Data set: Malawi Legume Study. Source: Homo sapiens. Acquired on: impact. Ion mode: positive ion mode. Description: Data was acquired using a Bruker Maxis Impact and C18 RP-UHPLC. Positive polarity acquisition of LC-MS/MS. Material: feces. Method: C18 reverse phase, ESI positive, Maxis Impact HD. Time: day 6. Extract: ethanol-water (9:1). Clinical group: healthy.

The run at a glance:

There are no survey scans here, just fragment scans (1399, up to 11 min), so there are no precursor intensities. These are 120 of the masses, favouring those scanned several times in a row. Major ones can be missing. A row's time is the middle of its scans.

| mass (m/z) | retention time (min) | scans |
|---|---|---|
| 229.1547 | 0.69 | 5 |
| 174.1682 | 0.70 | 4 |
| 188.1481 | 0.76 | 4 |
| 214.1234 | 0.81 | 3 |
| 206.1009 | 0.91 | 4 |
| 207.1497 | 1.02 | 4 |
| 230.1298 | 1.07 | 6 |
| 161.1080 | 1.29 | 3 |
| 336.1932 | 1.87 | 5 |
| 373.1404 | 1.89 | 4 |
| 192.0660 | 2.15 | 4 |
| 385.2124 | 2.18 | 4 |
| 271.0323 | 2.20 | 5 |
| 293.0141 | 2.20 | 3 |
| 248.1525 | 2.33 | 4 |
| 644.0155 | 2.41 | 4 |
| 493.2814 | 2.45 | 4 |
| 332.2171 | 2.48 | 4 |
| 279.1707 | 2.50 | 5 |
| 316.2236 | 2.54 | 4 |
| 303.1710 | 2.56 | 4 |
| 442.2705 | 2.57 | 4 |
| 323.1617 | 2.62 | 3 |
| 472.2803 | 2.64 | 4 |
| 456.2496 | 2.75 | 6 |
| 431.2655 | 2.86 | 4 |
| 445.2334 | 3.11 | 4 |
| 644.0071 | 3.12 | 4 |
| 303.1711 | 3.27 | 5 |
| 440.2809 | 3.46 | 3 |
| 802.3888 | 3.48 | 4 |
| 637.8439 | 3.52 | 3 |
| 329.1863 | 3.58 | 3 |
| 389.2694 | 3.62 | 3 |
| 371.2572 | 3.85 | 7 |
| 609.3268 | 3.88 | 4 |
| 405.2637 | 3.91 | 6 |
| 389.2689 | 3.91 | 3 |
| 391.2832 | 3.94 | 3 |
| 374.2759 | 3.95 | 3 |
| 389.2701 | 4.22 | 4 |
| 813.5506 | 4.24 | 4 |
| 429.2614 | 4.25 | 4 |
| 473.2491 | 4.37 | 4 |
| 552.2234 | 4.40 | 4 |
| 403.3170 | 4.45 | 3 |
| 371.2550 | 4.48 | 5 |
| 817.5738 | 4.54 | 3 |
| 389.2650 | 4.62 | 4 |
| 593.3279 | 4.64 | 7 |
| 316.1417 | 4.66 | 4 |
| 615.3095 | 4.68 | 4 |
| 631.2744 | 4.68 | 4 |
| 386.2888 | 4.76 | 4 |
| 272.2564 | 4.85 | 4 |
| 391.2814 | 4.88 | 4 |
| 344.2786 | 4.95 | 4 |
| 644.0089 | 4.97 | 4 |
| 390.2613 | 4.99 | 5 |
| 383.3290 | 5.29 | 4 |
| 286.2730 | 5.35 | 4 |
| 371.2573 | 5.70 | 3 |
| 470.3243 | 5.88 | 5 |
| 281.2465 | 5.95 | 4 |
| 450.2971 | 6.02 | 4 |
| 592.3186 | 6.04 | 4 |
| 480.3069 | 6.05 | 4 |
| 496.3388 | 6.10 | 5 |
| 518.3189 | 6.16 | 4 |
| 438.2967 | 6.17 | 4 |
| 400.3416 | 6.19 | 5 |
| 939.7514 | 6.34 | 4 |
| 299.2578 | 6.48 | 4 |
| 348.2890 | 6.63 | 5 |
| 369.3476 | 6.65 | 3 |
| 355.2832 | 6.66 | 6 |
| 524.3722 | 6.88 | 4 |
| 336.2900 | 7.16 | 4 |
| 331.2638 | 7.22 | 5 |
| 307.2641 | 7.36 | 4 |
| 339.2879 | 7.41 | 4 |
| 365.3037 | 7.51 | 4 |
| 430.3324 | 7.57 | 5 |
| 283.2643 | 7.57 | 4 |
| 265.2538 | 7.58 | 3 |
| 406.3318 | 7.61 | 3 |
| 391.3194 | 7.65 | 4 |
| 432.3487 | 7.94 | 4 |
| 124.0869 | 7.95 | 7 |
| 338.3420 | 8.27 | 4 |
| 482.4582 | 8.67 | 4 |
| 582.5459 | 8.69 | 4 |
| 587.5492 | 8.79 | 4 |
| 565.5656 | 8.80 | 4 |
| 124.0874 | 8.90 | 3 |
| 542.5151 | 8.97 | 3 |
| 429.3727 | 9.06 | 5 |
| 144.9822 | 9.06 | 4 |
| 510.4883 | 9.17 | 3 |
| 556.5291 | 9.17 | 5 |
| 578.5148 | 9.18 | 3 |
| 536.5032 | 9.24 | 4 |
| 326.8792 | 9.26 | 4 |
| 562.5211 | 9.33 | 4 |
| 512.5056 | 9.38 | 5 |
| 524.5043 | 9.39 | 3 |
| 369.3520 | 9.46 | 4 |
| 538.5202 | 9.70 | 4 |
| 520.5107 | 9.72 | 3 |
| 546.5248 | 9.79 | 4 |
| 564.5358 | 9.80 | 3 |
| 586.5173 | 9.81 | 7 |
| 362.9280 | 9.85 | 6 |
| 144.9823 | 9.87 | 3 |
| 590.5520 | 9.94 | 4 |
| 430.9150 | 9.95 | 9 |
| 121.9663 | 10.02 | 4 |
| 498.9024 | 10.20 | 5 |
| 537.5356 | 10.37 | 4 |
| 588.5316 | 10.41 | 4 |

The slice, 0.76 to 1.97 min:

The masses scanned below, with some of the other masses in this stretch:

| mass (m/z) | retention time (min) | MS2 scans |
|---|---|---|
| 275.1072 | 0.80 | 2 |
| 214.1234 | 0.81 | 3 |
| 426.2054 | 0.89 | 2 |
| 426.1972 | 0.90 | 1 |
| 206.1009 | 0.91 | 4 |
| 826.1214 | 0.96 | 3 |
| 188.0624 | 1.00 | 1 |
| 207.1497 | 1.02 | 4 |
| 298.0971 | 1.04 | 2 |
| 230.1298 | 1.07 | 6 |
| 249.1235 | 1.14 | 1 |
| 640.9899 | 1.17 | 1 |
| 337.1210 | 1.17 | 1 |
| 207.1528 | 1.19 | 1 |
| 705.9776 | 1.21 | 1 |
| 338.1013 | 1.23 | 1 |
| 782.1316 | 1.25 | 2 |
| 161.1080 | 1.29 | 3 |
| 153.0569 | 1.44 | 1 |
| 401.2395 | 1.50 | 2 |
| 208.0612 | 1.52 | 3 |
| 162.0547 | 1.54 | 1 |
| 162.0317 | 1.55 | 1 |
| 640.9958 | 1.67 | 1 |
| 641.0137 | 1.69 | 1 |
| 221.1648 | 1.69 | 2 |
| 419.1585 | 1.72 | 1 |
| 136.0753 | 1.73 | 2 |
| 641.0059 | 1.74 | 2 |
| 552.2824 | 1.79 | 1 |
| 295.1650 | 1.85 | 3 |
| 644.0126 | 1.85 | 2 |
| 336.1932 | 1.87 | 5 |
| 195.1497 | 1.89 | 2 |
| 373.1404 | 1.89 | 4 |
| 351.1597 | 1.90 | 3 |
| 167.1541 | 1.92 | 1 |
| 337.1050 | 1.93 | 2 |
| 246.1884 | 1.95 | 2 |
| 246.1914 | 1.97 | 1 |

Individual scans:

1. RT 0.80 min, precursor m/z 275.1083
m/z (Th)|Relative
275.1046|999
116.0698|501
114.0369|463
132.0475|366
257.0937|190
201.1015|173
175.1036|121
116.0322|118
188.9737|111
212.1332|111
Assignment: Tentative composition C11H19N2O4S+. This scan alone may not settle the call.

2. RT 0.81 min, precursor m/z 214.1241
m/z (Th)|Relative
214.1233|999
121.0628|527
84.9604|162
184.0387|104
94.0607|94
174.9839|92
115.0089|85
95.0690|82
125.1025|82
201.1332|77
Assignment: Tentative composition C14H16NO+. This scan alone may not settle the call.

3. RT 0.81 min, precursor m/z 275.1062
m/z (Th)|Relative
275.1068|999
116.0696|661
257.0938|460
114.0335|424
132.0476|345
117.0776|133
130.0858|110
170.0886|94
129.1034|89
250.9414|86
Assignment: Mass differences fit H2O to 257.0938. Fragments: 257.0938 C11H17N2O3S+, 132.0476 C5H10NOS+, 130.0858 C6H12NO2+, 116.0696 C5H10NO2+. Tentative composition C11H19N2O4S+.
Structure candidates for C11H18N2O4S [M+H]+, most likely first:
- CC(S)C(=O)NC(C)C(=O)N1CCCC1C(=O)O: 7%
- CC(NC(=O)CCS)C(=O)N1CCCC1C(=O)O: 7%
- other: 86%

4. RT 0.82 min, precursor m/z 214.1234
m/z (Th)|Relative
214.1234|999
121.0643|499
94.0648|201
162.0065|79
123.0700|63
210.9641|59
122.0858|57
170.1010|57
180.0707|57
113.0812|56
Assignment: Fragment formulas: 121.0643 C8H9O+, 94.0648 C6H8N+. Tentative composition C14H16NO+.

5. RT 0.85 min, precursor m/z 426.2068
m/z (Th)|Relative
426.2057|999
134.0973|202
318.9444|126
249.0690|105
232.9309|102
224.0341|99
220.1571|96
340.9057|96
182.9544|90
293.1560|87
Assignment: Fragments with one fitting formula: 134.0973 C9H12N+. Formula: undetermined. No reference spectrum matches.

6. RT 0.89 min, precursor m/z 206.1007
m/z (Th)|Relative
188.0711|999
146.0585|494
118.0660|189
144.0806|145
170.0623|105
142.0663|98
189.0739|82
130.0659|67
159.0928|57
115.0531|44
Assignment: Fragments with one fitting formula: 144.0806 C10H10N+, 130.0659 C9H8N+, 118.0660 C8H8N+. Formula: undetermined. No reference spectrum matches.

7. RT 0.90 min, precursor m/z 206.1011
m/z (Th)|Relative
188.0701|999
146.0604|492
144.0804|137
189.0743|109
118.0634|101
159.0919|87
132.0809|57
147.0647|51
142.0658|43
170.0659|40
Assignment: Fragments with one fitting formula: 144.0804 C10H10N+, 132.0809 C9H10N+. Formula: undetermined. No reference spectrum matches.

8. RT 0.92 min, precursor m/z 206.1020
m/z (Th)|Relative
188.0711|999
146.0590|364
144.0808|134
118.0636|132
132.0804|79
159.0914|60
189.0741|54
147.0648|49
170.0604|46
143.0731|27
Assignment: Formula: undetermined. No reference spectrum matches.

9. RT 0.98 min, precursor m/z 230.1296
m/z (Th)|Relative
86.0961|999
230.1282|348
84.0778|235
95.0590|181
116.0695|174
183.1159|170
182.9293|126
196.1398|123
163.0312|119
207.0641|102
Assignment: C13H16N3O+; most likely C13H15N3O as [M+H]+. No structure assigned. This scan alone may not settle the call.
Structure candidates for C13H15N3O [M+H]+, most likely first:
- N-[2-(1H-imidazol-5-yl)ethyl]-2-phenylacetamide, O=C(Cc1ccccc1)NCCc1cnc[nH]1: 34%
- N-[2-(1H-imidazol-2-yl)ethyl]-2-phenylacetamide, O=C(Cc1ccccc1)NCCc1ncc[nH]1: 3%
- other: 63%

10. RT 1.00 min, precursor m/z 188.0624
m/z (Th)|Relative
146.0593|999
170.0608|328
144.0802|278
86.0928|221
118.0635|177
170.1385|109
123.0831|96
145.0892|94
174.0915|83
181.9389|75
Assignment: Formula: undetermined. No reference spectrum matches.

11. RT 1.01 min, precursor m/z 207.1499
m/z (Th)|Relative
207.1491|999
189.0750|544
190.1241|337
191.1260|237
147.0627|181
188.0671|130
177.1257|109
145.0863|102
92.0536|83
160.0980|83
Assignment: Tentative composition C12H19N2O+. This scan alone may not settle the call.

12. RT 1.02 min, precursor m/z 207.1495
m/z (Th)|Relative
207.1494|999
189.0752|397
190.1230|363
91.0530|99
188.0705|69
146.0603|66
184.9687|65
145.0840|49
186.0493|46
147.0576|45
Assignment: Mass differences fit NH3 to 190.1230. Fragment formulas: 190.1230 C12H16NO+, 91.0530 C7H7+. C12H19N2O+; most likely C12H18N2O as [M+H]+. No structure assigned.

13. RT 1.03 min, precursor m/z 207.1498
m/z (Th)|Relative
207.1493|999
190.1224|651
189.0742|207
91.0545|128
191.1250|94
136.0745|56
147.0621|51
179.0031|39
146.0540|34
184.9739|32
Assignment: Mass differences fit NH3 to 190.1224. Assigned product ions: 190.1224 C12H16NO+, 136.0745 C8H10NO+, 91.0545 C7H7+. C12H19N2O+; most likely C12H18N2O as [M+H]+. No structure assigned.

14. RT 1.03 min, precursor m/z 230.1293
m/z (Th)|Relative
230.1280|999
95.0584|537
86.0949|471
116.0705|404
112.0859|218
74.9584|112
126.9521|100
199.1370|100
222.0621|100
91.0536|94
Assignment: Fragments: 112.0859 C5H10N3+, 91.0536 C7H7+. Tentative composition C13H16N3O+.

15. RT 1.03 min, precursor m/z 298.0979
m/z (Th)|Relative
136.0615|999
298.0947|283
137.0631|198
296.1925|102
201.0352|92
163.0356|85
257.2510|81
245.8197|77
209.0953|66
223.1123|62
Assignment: C11H16N5O3S+; most likely C11H15N5O3S as [M+H]+. No structure assigned.
Structure candidates for C11H15N5O3S [M+H]+, most likely first:
- 5'-methylthioadenosine, CSCC1OC(n2cnc3c(N)ncnc32)C(O)C1O: 17%
- CSC1C(O)C(CO)OC1n1cnc2c(N)ncnc21: 5%
- other: 78%

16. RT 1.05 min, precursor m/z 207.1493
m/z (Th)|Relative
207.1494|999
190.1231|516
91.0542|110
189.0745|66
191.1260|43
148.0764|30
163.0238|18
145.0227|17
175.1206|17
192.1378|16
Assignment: Mass differences fit NH3 to 190.1231. C12H19N2O+; most likely C12H18N2O as [M+H]+. No structure assigned. This scan alone may not settle the call.

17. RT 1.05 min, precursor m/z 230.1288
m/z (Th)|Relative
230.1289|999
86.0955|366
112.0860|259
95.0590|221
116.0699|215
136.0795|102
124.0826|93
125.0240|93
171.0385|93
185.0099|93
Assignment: Ion formula C13H16N3O+; adduct and structure open. This scan alone may not settle the call.

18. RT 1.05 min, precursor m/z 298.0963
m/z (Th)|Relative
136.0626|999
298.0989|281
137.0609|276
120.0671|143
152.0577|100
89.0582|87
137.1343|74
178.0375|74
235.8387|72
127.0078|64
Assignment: [M+H]+ of C11H15N5O3S; best candidate, uncertain: 5'-methylthioadenosine, CSCC1OC(n2cnc3c(N)ncnc32)C(O)C1O. This scan alone may not settle the call.
Structure candidates for C11H15N5O3S [M+H]+, most likely first:
- 5'-methylthioadenosine, CSCC1OC(n2cnc3c(N)ncnc32)C(O)C1O: 52%
- CSC1C(O)C(CO)OC1n1cnc2c(N)ncnc21: 12%
- CC1(n2cnc3c(N)ncnc32)OC(CO)C(O)C1S: 5%
- other: 31%

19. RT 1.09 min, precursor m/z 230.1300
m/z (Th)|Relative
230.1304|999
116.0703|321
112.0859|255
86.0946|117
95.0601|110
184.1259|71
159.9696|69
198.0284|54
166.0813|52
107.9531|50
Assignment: Ion formula C13H16N3O+; adduct and structure open. This scan alone may not settle the call.

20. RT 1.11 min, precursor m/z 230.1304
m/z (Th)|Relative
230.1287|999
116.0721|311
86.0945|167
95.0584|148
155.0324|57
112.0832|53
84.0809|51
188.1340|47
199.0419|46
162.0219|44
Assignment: Tentative composition C13H16N3O+. This scan alone may not settle the call.

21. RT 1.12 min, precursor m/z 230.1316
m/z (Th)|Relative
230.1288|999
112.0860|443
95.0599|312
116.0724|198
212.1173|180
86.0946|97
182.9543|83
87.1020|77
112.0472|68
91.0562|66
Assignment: Fragments with one fitting formula: 95.0599 C5H7N2+. Formula: undetermined. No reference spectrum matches.

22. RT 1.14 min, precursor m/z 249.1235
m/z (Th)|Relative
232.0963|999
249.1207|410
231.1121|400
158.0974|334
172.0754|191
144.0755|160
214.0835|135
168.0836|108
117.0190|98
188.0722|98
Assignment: Mass differences fit NH3 to 232.0963, H2O to 231.1121. Assigned product ions: 232.0963 C13H14NO3+, 231.1121 C13H15N2O2+, 172.0754 C11H10NO+, 158.0974 C11H12N+. C13H17N2O3+; most likely C13H16N2O3 as [M+H]+. No structure assigned.

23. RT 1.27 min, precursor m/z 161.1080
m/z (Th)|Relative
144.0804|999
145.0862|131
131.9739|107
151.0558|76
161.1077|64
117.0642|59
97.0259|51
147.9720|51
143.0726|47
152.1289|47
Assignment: Mass differences fit NH3 to 144.0804. [M+H]+ of C10H12N2; best candidate, uncertain: Tryptamine, NCCc1c[nH]c2ccccc12. This scan alone may not settle the call.
Structure candidates for C10H12N2 [M+H]+, most likely first:
- Tryptamine, NCCc1c[nH]c2ccccc12: 58%
- other: 42%

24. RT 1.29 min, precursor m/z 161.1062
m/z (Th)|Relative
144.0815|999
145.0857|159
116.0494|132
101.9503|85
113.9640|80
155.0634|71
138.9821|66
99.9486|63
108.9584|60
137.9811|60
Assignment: Tentative composition C10H13N2+. This scan alone may not settle the call.
Structure candidates for C10H12N2 [M+H]+, most likely first:
- Tryptamine, NCCc1c[nH]c2ccccc12: 31%
- other: 69%

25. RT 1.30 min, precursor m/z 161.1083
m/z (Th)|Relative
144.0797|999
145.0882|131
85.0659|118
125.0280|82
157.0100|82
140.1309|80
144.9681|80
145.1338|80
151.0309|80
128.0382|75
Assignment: [M+H]+ of C10H12N2; best candidate, uncertain: Tryptamine, NCCc1c[nH]c2ccccc12. This scan alone may not settle the call.
Structure candidates for C10H12N2 [M+H]+, most likely first:
- Tryptamine, NCCc1c[nH]c2ccccc12: 57%
- other: 43%

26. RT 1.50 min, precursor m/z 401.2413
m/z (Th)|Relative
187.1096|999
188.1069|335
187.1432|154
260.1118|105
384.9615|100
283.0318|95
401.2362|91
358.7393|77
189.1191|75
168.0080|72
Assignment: C18H33N4O6+; most likely C18H32N4O6 as [M+H]+. No structure assigned. This scan alone may not settle the call.

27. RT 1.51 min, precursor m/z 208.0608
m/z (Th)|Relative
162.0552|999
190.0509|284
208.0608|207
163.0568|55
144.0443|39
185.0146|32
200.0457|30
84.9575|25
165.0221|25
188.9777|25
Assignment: Mass differences fit CH2O2 to 162.0552. C10H10NO4+; most likely C10H9NO4 as [M+H]+. No structure assigned. This scan alone may not settle the call.

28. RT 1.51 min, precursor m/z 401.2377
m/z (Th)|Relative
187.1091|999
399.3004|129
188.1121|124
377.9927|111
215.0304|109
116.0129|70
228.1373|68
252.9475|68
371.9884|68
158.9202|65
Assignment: C18H33N4O6+; most likely C18H32N4O6 as [M+H]+. No structure assigned. This scan alone may not settle the call.

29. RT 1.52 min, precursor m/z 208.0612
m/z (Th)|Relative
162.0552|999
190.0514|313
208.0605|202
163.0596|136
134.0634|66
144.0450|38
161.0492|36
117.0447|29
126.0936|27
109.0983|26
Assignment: Mass differences fit CH2O2 to 162.0552. C10H10NO4+; most likely C10H9NO4 as [M+H]+. No structure assigned. This scan alone may not settle the call.

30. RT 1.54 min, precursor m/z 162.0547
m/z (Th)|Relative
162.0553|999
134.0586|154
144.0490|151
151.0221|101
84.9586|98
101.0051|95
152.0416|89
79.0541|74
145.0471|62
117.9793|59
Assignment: Mass differences fit CO to 134.0586. Assigned product ions: 134.0586 C8H8NO+, 79.0541 C6H7+. Tentative composition C9H8NO2+. Possibly formed in the source.

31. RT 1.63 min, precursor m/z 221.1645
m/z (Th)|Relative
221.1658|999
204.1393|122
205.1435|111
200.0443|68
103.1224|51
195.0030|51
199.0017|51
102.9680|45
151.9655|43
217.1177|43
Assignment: Ion formula C13H21N2O+; adduct and structure open. This scan alone may not settle the call.

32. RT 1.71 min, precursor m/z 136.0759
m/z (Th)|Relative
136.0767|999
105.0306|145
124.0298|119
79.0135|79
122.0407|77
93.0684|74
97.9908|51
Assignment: Tentative composition C8H10NO+.

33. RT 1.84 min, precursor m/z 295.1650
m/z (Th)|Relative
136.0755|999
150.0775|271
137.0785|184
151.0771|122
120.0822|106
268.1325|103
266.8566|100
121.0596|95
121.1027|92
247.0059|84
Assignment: Assigned product ions: 136.0755 C8H10NO+, 121.0596 C3H9N2O3+. C15H23N2O4+; most likely C15H22N2O4 as [M+H]+. No structure assigned.

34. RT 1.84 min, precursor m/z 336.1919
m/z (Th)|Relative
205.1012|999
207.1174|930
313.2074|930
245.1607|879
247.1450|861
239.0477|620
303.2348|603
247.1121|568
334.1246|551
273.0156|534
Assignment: Ion formula C17H26N3O4+; adduct and structure open. This scan alone may not settle the call. Much of the strong signal is not assigned to this ion.

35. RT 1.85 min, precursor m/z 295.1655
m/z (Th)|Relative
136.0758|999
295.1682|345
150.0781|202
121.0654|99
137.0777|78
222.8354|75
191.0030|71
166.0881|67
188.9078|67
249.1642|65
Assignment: Fragment formulas: 136.0758 C8H10NO+, 121.0654 C8H9O+. Tentatively H-Tyr-Leu-OH, CC(C)CC(NC(=O)C(N)Cc1ccc(O)cc1)C(=O)O or a related isomer (C15H22N2O4, [M+H]+). Class: Carboxylic acids and derivatives.

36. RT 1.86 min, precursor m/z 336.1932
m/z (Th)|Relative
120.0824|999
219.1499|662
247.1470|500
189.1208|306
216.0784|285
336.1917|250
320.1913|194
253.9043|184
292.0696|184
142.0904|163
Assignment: Tentative composition C17H26N3O4+. This scan alone may not settle the call. Much of the strong signal is not assigned to this ion.

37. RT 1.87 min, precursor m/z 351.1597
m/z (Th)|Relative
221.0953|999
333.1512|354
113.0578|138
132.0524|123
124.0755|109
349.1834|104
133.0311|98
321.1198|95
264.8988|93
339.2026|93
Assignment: Tentative composition C22H23O4+.

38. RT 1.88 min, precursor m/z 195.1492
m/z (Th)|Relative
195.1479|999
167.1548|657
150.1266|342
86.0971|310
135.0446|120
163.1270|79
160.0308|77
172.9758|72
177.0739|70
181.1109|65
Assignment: Mass differences fit CO to 167.1548, CH3NO to 150.1266. Fragment formulas: 167.1548 C10H19N2+, 150.1266 C10H16N+, 86.0971 C5H12N+. Tentative composition C11H19N2O+.

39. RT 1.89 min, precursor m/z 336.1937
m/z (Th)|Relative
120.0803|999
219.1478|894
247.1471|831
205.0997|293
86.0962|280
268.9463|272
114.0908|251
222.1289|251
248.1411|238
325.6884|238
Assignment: Tentative composition C17H26N3O4+. This scan alone may not settle the call.
Structure candidates for C17H25N3O4 [M+H]+, most likely first:
- Phe-Val-Ala, CC(NC(=O)C(NC(=O)C(N)Cc1ccccc1)C(C)C)C(=O)O: 12%
- other: 88%

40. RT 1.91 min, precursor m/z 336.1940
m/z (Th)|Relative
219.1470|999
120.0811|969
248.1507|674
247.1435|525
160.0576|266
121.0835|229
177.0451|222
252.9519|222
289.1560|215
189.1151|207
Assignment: Tentative composition C17H26N3O4+. This scan alone may not settle the call.

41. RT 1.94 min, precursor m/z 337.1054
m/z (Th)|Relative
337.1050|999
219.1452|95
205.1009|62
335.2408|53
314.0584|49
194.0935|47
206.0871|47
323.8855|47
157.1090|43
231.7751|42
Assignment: Tentative composition C18H18NaO5+. Another ion of the same compound would help confirm this.

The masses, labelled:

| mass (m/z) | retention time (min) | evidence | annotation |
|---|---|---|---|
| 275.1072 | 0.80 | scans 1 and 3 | tentatively C11H19N2O4S+ |
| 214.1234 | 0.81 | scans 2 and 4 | tentatively C14H16NO+ |
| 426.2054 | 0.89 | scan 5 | unassigned |
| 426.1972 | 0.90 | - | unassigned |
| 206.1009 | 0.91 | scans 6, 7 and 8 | unassigned |
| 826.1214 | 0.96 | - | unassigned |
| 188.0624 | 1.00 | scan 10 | unassigned |
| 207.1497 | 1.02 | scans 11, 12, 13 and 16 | probably C12H18N2O [M+H]+ |
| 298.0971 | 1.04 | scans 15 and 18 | tentatively 5'-methylthioadenosine, C11H15N5O3S [M+H]+ |
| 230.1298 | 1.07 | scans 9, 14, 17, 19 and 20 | probably C13H15N3O [M+H]+ |
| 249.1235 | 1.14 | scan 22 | probably C13H16N2O3 [M+H]+ |
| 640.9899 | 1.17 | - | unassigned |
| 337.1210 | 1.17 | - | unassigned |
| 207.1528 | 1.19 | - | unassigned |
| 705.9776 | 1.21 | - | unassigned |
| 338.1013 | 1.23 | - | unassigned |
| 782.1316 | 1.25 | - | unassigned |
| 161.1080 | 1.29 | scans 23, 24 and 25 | tentatively Tryptamine, C10H12N2 [M+H]+ |
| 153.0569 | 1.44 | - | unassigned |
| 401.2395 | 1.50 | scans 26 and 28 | probably C18H32N4O6 [M+H]+ |
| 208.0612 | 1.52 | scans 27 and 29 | probably C10H9NO4 [M+H]+ |
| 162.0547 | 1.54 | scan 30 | tentatively C9H8NO2+ |
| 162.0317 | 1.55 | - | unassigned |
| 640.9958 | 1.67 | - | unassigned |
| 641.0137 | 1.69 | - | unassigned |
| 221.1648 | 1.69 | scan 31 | probably C13H21N2O+ |
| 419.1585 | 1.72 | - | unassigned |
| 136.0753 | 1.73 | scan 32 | tentatively C8H10NO+ |
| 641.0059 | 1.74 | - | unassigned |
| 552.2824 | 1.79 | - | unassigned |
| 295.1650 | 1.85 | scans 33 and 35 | tentatively H-Tyr-Leu-OH or an isomer, C15H22N2O4 [M+H]+ |
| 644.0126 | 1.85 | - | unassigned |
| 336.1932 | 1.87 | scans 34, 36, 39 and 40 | probably C17H26N3O4+ (the spectrum may be mixed) |
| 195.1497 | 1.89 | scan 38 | tentatively C11H19N2O+ |
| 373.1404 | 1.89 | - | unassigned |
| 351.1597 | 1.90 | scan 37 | tentatively C22H23O4+ |
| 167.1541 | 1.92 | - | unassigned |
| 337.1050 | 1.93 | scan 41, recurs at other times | tentatively C18H18NaO5+ (perhaps background, or a peak's tail) |
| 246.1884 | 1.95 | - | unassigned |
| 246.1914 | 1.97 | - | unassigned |